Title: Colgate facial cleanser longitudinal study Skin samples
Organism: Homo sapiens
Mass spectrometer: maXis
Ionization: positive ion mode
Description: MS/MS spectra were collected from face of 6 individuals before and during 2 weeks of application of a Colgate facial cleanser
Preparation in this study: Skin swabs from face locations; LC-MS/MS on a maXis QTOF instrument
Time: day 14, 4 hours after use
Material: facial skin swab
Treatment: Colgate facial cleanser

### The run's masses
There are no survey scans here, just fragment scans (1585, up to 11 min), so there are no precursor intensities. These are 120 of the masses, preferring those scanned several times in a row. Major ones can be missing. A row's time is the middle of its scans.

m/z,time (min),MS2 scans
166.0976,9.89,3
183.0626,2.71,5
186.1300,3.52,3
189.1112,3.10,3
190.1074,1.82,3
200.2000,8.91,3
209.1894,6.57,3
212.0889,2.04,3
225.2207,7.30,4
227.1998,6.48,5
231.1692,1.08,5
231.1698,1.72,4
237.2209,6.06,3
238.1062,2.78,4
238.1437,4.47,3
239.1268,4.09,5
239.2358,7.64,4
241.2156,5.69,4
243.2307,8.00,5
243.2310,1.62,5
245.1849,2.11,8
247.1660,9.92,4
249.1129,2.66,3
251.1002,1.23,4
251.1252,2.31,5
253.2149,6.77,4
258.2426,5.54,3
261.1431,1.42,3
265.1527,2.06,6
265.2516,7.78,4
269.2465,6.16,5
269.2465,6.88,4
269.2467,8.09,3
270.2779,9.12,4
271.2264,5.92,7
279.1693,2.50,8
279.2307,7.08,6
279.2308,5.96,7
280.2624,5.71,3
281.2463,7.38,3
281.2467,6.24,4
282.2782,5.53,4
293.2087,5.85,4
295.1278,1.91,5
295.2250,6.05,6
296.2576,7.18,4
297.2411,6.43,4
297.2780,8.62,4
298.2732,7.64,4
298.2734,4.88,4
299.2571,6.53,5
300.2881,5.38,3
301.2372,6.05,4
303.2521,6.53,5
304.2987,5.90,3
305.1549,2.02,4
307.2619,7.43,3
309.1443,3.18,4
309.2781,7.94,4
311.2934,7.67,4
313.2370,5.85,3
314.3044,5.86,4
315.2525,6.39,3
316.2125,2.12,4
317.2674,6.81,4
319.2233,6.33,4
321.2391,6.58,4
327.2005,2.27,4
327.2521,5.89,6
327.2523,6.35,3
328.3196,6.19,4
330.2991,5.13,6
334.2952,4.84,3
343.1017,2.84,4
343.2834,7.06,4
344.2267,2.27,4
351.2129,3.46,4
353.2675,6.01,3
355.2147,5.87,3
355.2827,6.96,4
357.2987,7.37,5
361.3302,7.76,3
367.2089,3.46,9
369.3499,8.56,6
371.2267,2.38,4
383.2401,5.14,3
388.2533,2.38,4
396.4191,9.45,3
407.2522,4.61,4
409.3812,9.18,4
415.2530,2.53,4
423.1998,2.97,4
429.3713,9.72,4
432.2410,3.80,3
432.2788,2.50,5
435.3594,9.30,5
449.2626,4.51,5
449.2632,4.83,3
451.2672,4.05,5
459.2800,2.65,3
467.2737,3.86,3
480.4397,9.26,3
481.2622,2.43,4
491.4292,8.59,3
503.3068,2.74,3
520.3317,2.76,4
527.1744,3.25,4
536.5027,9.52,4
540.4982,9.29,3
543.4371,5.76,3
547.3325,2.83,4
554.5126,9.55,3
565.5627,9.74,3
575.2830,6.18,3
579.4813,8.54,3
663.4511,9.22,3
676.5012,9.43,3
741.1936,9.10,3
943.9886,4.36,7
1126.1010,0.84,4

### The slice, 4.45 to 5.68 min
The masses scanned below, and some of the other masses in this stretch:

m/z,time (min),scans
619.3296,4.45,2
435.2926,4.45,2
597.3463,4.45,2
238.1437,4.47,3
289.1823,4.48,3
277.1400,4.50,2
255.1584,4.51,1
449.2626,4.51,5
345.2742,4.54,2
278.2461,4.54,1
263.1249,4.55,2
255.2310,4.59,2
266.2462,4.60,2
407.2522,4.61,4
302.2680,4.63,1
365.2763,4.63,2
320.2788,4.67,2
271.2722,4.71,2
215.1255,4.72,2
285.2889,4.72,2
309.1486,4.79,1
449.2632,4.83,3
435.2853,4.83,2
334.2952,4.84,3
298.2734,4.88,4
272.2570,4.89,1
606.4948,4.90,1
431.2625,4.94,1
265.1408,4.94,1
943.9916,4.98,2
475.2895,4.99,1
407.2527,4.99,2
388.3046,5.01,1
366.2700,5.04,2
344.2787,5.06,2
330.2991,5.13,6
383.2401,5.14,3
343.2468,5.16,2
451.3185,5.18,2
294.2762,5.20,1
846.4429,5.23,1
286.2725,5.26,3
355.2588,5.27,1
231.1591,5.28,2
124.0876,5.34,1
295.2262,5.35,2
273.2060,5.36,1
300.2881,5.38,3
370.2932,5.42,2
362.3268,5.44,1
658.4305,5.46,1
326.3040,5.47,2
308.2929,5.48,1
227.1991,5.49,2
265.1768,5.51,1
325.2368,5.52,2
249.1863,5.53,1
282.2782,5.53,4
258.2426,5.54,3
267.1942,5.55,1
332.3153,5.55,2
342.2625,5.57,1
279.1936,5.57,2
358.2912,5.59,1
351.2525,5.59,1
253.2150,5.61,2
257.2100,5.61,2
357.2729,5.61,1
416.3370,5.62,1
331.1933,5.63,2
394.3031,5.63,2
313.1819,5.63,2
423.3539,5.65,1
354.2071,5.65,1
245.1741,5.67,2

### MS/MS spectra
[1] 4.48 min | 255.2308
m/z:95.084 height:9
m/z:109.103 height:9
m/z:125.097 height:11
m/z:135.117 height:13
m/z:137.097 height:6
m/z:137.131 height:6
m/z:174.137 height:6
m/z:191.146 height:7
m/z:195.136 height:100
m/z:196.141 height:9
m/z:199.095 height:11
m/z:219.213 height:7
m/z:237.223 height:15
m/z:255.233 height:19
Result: C16H31O2+; most likely C16H30O2 as [M+H]+. No structure assigned.

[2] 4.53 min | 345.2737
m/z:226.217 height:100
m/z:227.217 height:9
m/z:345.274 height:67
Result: [M+H]+ of C18H36N2O4; a weak lead is CCCCCCCCCCCC(=O)NCCN(CCO)CC(=O)O or something close to it. A better scan would help confirm this. (p = 0.62).
Assigned peaks:
  226.217 C14H28NO+
  345.274 precursor

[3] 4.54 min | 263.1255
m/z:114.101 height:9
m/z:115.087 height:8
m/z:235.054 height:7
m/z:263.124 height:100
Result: Ion formula probably C13H20NaO4+. A better scan would help confirm this.

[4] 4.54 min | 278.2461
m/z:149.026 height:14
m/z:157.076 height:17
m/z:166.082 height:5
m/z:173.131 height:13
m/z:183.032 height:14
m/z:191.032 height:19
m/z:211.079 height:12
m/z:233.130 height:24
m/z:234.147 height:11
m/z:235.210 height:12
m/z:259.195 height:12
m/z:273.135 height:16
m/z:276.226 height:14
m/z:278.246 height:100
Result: Ion formula probably C18H32NO+. May be an in-source fragment.

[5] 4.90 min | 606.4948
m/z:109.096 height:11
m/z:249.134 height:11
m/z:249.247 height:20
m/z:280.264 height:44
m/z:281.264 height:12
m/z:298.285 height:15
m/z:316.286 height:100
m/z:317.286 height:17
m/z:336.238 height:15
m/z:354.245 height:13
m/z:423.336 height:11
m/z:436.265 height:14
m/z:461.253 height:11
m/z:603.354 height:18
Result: Candidate ion formulas, none certain: C33H68NO8+, score 0.28. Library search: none.

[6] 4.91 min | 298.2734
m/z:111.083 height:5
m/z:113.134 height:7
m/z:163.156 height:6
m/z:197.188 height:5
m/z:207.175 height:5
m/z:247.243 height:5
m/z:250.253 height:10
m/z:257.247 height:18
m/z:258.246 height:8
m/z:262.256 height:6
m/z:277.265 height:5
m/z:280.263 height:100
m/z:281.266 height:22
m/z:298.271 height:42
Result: C18H36NO2+; most likely C18H35NO2 as [M+H]+. No structure assigned. (p = 0.94).
Assigned peaks:
  197.188 C13H25O+
  250.253 C17H32N+ (CH4O2 lost)
  257.247 C16H33O2+ (C2H3N lost)
  280.263 C18H34NO+ (H2O lost)
  298.271 precursor

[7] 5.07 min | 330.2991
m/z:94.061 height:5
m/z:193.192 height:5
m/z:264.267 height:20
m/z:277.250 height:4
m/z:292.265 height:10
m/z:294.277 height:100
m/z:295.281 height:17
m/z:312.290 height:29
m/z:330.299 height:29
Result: C19H40NO3+; most likely C19H39NO3 as [M+H]+. No structure assigned. (p = 0.93).
Assigned peaks:
  264.267 C18H34N+
  277.250 C19H33O+ (2 H2O + NH3 lost)
  294.277 C19H36NO+ (2 H2O lost)
  312.290 C19H38NO2+ (H2O lost)
  330.299 precursor

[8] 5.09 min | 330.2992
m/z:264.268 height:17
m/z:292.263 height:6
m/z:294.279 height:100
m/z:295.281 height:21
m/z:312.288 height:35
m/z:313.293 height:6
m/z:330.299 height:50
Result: C19H40NO3+; most likely C19H39NO3 as [M+H]+. No structure assigned. (p = 0.96).
Assigned peaks:
  264.268 C18H34N+
  294.279 C19H36NO+ (2 H2O lost)
  312.288 C19H38NO2+ (H2O lost)
  330.299 precursor

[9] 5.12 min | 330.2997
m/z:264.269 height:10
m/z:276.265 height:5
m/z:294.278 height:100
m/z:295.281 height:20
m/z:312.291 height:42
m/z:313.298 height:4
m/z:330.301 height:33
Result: C19H40NO3+; most likely C19H39NO3 as [M+H]+. No structure assigned. (p = 0.93).
Assigned peaks:
  264.269 C18H34N+
  276.265 C19H34N+ (3 H2O lost)
  294.278 C19H36NO+ (2 H2O lost)
  330.301 precursor

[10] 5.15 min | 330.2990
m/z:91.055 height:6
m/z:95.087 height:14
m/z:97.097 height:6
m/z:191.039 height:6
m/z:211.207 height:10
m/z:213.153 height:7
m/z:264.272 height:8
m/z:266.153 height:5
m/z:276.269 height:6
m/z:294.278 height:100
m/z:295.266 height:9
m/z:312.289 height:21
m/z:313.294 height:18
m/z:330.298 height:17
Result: Composition C19H40NO3+; not identified further. (p = 0.97).
Assigned peaks:
  276.269 C19H34N+ (3 H2O lost)
  294.278 C19H36NO+ (2 H2O lost)
  312.289 C19H38NO2+ (H2O lost)
  330.298 precursor

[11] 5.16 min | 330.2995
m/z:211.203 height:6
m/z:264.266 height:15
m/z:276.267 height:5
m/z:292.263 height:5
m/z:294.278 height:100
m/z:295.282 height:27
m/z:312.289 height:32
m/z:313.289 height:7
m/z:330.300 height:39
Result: C19H40NO3+; most likely C19H39NO3 as [M+H]+. No structure assigned. (p = 0.96).
Assigned peaks:
  211.203 C14H27O+
  264.266 C18H34N+
  276.267 C19H34N+ (3 H2O lost)
  294.278 C19H36NO+ (2 H2O lost)
  312.289 C19H38NO2+ (H2O lost)
  330.300 precursor

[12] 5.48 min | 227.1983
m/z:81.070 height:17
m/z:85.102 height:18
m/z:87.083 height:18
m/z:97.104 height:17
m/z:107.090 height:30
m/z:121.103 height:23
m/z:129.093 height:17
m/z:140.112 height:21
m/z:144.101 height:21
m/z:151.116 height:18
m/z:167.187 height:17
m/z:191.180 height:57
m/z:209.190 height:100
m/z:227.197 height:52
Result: No formula scored well. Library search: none.

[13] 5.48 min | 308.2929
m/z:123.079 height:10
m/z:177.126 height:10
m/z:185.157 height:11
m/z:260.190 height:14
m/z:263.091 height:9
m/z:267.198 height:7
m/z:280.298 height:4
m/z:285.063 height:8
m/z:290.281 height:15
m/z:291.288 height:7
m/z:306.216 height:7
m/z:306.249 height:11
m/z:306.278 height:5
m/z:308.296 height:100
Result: Ion formula probably C20H38NO+. A better scan would help confirm this.

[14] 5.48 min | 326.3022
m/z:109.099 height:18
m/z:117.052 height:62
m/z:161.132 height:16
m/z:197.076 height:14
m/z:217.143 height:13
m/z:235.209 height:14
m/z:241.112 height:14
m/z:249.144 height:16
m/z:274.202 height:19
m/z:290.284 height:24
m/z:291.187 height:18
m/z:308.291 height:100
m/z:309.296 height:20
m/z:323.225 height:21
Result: Composition C20H40NO2+; not identified further. A better scan would help confirm this.

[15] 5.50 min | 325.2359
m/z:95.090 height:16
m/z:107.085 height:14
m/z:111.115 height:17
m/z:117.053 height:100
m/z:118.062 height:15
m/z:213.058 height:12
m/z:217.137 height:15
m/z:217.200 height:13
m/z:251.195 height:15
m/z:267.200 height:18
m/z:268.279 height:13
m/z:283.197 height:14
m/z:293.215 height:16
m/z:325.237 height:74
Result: Ion formula probably C19H33O4+. A better scan would help confirm this.

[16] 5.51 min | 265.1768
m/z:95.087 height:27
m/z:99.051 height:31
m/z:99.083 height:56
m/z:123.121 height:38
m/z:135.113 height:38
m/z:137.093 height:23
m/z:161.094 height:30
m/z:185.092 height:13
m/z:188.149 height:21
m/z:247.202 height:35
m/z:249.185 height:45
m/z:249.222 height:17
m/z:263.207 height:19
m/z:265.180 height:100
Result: Ion formula probably C16H25O3+. A better scan would help confirm this.

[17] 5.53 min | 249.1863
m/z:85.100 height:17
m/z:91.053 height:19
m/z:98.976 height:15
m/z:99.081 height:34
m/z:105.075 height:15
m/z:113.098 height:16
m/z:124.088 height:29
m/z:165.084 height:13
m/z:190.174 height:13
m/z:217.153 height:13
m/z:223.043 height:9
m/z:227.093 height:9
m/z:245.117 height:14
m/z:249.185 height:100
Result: Ion formula probably C16H25O2+. A better scan would help confirm this.

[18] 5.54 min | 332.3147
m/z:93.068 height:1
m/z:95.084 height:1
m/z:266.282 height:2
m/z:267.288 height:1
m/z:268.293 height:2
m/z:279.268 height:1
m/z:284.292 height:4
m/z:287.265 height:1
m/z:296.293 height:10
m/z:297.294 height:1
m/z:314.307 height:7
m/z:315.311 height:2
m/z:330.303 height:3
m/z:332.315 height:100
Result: Ion formula probably C19H42NO3+.

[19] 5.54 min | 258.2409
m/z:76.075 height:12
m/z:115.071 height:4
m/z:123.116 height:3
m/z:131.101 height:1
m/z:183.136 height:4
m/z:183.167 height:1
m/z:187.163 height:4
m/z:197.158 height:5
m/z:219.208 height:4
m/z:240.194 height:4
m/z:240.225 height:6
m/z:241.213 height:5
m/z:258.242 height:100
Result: [M+H]+ of C15H31NO2; a weak lead is Lauric isopropanolamide, CCCCCCCCCCCC(=O)NCC(C)O or something close to it.

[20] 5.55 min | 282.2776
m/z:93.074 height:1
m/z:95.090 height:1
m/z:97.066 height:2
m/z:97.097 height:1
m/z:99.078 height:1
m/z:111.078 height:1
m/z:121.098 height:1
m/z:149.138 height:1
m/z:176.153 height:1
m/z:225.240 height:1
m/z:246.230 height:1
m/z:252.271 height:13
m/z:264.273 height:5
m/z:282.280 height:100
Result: Composition C18H36NO+; not identified further.

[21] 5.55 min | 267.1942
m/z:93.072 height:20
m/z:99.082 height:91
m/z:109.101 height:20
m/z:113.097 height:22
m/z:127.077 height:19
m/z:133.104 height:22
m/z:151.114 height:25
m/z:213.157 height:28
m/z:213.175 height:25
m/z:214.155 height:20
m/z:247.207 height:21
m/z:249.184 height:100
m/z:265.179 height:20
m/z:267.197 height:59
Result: Neutral losses: H2O to 249.184. Fragments with one fitting formula: 113.097 C7H13O+, 109.101 C8H13+. No formula scored well. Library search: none.

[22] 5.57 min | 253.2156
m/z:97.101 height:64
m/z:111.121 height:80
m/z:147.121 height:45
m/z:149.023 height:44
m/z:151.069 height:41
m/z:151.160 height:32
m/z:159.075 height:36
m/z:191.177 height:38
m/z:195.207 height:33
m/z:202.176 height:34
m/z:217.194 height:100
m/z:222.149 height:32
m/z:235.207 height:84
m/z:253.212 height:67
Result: Composition C16H29O2+; not identified further.

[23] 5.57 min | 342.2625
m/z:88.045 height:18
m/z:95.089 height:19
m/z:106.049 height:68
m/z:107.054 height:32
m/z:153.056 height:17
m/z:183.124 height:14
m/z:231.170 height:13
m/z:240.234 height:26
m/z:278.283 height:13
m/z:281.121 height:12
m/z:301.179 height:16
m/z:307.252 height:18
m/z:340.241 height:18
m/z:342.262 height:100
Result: Composition C19H36NO4+; not identified further. A better scan would help confirm this.

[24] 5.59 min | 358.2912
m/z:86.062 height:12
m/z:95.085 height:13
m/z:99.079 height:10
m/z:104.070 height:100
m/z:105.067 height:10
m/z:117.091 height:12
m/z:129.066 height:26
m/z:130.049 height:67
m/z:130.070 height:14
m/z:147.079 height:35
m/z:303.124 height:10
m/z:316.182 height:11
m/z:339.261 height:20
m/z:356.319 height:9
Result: Ion formula probably C20H40NO4+. A better scan would help confirm this. (p = 0.88).
Assigned peaks:
  95.085 C7H11+
  99.079 C6H11O+
  104.070 C4H10NO2+
  117.091 C6H13O2+
  130.049 C5H8NO3+
  147.079 C10H11O+

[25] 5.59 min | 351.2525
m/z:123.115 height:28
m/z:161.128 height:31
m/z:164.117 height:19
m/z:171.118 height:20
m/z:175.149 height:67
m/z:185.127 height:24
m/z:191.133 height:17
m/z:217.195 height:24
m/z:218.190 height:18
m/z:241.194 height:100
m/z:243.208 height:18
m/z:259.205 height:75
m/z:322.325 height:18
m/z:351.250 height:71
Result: C21H35O4+; most likely C21H34O4 as [M+H]+. No structure assigned.

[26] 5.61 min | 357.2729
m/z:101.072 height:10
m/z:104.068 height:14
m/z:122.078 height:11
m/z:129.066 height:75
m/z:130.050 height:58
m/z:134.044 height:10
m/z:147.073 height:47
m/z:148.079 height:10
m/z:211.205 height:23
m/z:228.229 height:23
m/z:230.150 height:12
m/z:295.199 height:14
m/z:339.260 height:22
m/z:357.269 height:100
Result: Neutral losses: H2O to 339.260, C5H7NO3 to 228.229. Fragments with one fitting formula: 101.072 C4H9N2O+. No formula scored well. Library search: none.

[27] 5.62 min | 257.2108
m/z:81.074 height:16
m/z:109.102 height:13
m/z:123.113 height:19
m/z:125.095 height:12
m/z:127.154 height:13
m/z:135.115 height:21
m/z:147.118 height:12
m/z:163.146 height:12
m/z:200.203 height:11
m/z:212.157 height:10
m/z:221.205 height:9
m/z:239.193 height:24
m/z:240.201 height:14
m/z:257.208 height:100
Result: Ion formula probably C15H29O3+.

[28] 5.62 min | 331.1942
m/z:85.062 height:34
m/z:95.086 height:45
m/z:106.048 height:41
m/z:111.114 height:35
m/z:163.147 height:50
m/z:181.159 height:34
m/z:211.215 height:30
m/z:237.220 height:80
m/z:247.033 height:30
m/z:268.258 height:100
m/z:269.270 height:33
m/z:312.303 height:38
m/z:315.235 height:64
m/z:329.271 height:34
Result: Fragments with one fitting formula: 163.147 C12H19+, 95.086 C7H11+. No formula scored well. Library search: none.

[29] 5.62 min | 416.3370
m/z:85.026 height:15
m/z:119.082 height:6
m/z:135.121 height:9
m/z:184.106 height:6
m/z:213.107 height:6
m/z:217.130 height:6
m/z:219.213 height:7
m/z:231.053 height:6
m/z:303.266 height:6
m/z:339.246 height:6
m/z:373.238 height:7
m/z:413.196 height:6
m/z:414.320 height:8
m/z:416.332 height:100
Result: Ion formula probably C23H46NO5+.

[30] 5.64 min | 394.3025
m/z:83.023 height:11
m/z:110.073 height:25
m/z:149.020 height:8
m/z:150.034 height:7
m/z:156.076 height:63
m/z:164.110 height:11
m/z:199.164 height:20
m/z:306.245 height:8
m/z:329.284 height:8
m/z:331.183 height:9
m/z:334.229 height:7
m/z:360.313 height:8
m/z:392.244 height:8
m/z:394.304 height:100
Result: Composition C22H40N3O3+; not identified further. A better scan would help confirm this.

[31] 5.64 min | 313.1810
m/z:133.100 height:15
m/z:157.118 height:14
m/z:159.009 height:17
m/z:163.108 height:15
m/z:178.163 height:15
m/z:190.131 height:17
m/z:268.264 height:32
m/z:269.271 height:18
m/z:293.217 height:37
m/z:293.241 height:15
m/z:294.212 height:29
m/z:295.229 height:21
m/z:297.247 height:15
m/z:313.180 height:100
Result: Ion formula probably C20H25O3+. The call may need more than this one scan. Some main peaks are unassigned, so the spectrum may be mixed.

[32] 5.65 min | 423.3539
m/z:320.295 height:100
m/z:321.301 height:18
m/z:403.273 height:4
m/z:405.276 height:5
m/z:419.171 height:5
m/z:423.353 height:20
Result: Ion formula probably C25H47N2O3+. A better scan would help confirm this. (p = 0.73).
Assigned peaks:
  320.295 C21H38NO+
  423.353 precursor
Structure candidates, most likely first:
  CCCCCCC(O)CC=CCCCCCCCC(=O)NCCC[N+](C)(C)CC(=O)[O-] as [M+H-H2O]+, p=27%
  CCCCCC=CCC=CCCCCCCCC(=O)NCCC[N+](C)(C)CC(=O)[O-] as [M+H]+, p=6%
  other, p=67%

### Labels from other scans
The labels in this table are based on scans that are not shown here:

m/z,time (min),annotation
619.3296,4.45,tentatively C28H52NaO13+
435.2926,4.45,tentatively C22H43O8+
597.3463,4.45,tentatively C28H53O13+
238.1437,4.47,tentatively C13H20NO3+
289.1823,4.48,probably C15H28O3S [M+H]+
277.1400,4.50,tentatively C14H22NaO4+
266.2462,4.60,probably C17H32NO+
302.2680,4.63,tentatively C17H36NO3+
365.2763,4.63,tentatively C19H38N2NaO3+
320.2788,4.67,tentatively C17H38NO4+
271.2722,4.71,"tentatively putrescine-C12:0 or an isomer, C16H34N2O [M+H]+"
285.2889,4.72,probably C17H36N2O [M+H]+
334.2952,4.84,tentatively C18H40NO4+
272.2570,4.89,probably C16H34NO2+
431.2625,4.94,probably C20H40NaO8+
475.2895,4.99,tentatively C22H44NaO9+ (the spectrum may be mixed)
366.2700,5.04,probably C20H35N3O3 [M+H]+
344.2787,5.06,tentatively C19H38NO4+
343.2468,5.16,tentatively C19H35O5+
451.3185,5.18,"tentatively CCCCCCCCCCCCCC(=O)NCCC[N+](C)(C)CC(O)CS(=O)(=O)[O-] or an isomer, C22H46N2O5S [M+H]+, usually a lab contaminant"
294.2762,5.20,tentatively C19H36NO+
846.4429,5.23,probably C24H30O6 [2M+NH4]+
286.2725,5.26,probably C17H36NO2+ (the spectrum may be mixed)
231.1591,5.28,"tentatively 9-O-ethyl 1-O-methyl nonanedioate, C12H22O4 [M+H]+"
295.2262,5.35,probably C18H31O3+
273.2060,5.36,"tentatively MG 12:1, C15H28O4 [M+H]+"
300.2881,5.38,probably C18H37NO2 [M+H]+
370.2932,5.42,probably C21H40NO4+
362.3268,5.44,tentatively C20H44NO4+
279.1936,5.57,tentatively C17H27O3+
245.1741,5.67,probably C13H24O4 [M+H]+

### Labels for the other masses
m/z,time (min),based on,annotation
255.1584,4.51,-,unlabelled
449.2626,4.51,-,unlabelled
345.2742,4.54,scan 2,"tentatively CCCCCCCCCCCC(=O)NCCN(CCO)CC(=O)O or an isomer, C18H36N2O4 [M+H]+, usually a lab contaminant"
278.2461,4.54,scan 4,tentatively C18H32NO+
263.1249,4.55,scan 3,tentatively C13H20NaO4+
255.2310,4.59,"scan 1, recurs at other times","probably C16H30O2 [M+H]+ (perhaps background, or a peak's tail)"
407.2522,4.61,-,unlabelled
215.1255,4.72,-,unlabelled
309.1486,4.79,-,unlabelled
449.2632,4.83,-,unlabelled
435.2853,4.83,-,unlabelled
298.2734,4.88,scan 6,probably C18H35NO2 [M+H]+
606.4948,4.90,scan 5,unlabelled
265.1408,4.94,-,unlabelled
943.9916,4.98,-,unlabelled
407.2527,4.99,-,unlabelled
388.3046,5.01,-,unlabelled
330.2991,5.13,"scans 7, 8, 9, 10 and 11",probably C19H39NO3 [M+H]+
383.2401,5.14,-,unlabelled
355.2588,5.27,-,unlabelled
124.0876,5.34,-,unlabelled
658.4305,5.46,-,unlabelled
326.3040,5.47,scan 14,probably C20H40NO2+
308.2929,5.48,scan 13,tentatively C20H38NO+
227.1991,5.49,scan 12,unlabelled
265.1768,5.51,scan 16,tentatively C16H25O3+
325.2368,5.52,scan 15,tentatively C19H33O4+
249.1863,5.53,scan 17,tentatively C16H25O2+
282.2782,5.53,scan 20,probably C18H36NO+
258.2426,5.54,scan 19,"tentatively Lauric isopropanolamide or an isomer, C15H31NO2 [M+H]+"
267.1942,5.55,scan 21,unlabelled
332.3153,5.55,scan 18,tentatively C19H42NO3+
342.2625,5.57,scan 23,probably C19H36NO4+
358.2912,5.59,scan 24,tentatively C20H40NO4+
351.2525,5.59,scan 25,probably C21H34O4 [M+H]+
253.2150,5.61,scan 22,probably C16H29O2+
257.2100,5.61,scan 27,tentatively C15H29O3+
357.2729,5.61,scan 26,unlabelled
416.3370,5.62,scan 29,tentatively C23H46NO5+
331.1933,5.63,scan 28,unlabelled
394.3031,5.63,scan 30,probably C22H40N3O3+
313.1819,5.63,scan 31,tentatively C20H25O3+ (the spectrum may be mixed)
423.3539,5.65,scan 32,tentatively C25H47N2O3+
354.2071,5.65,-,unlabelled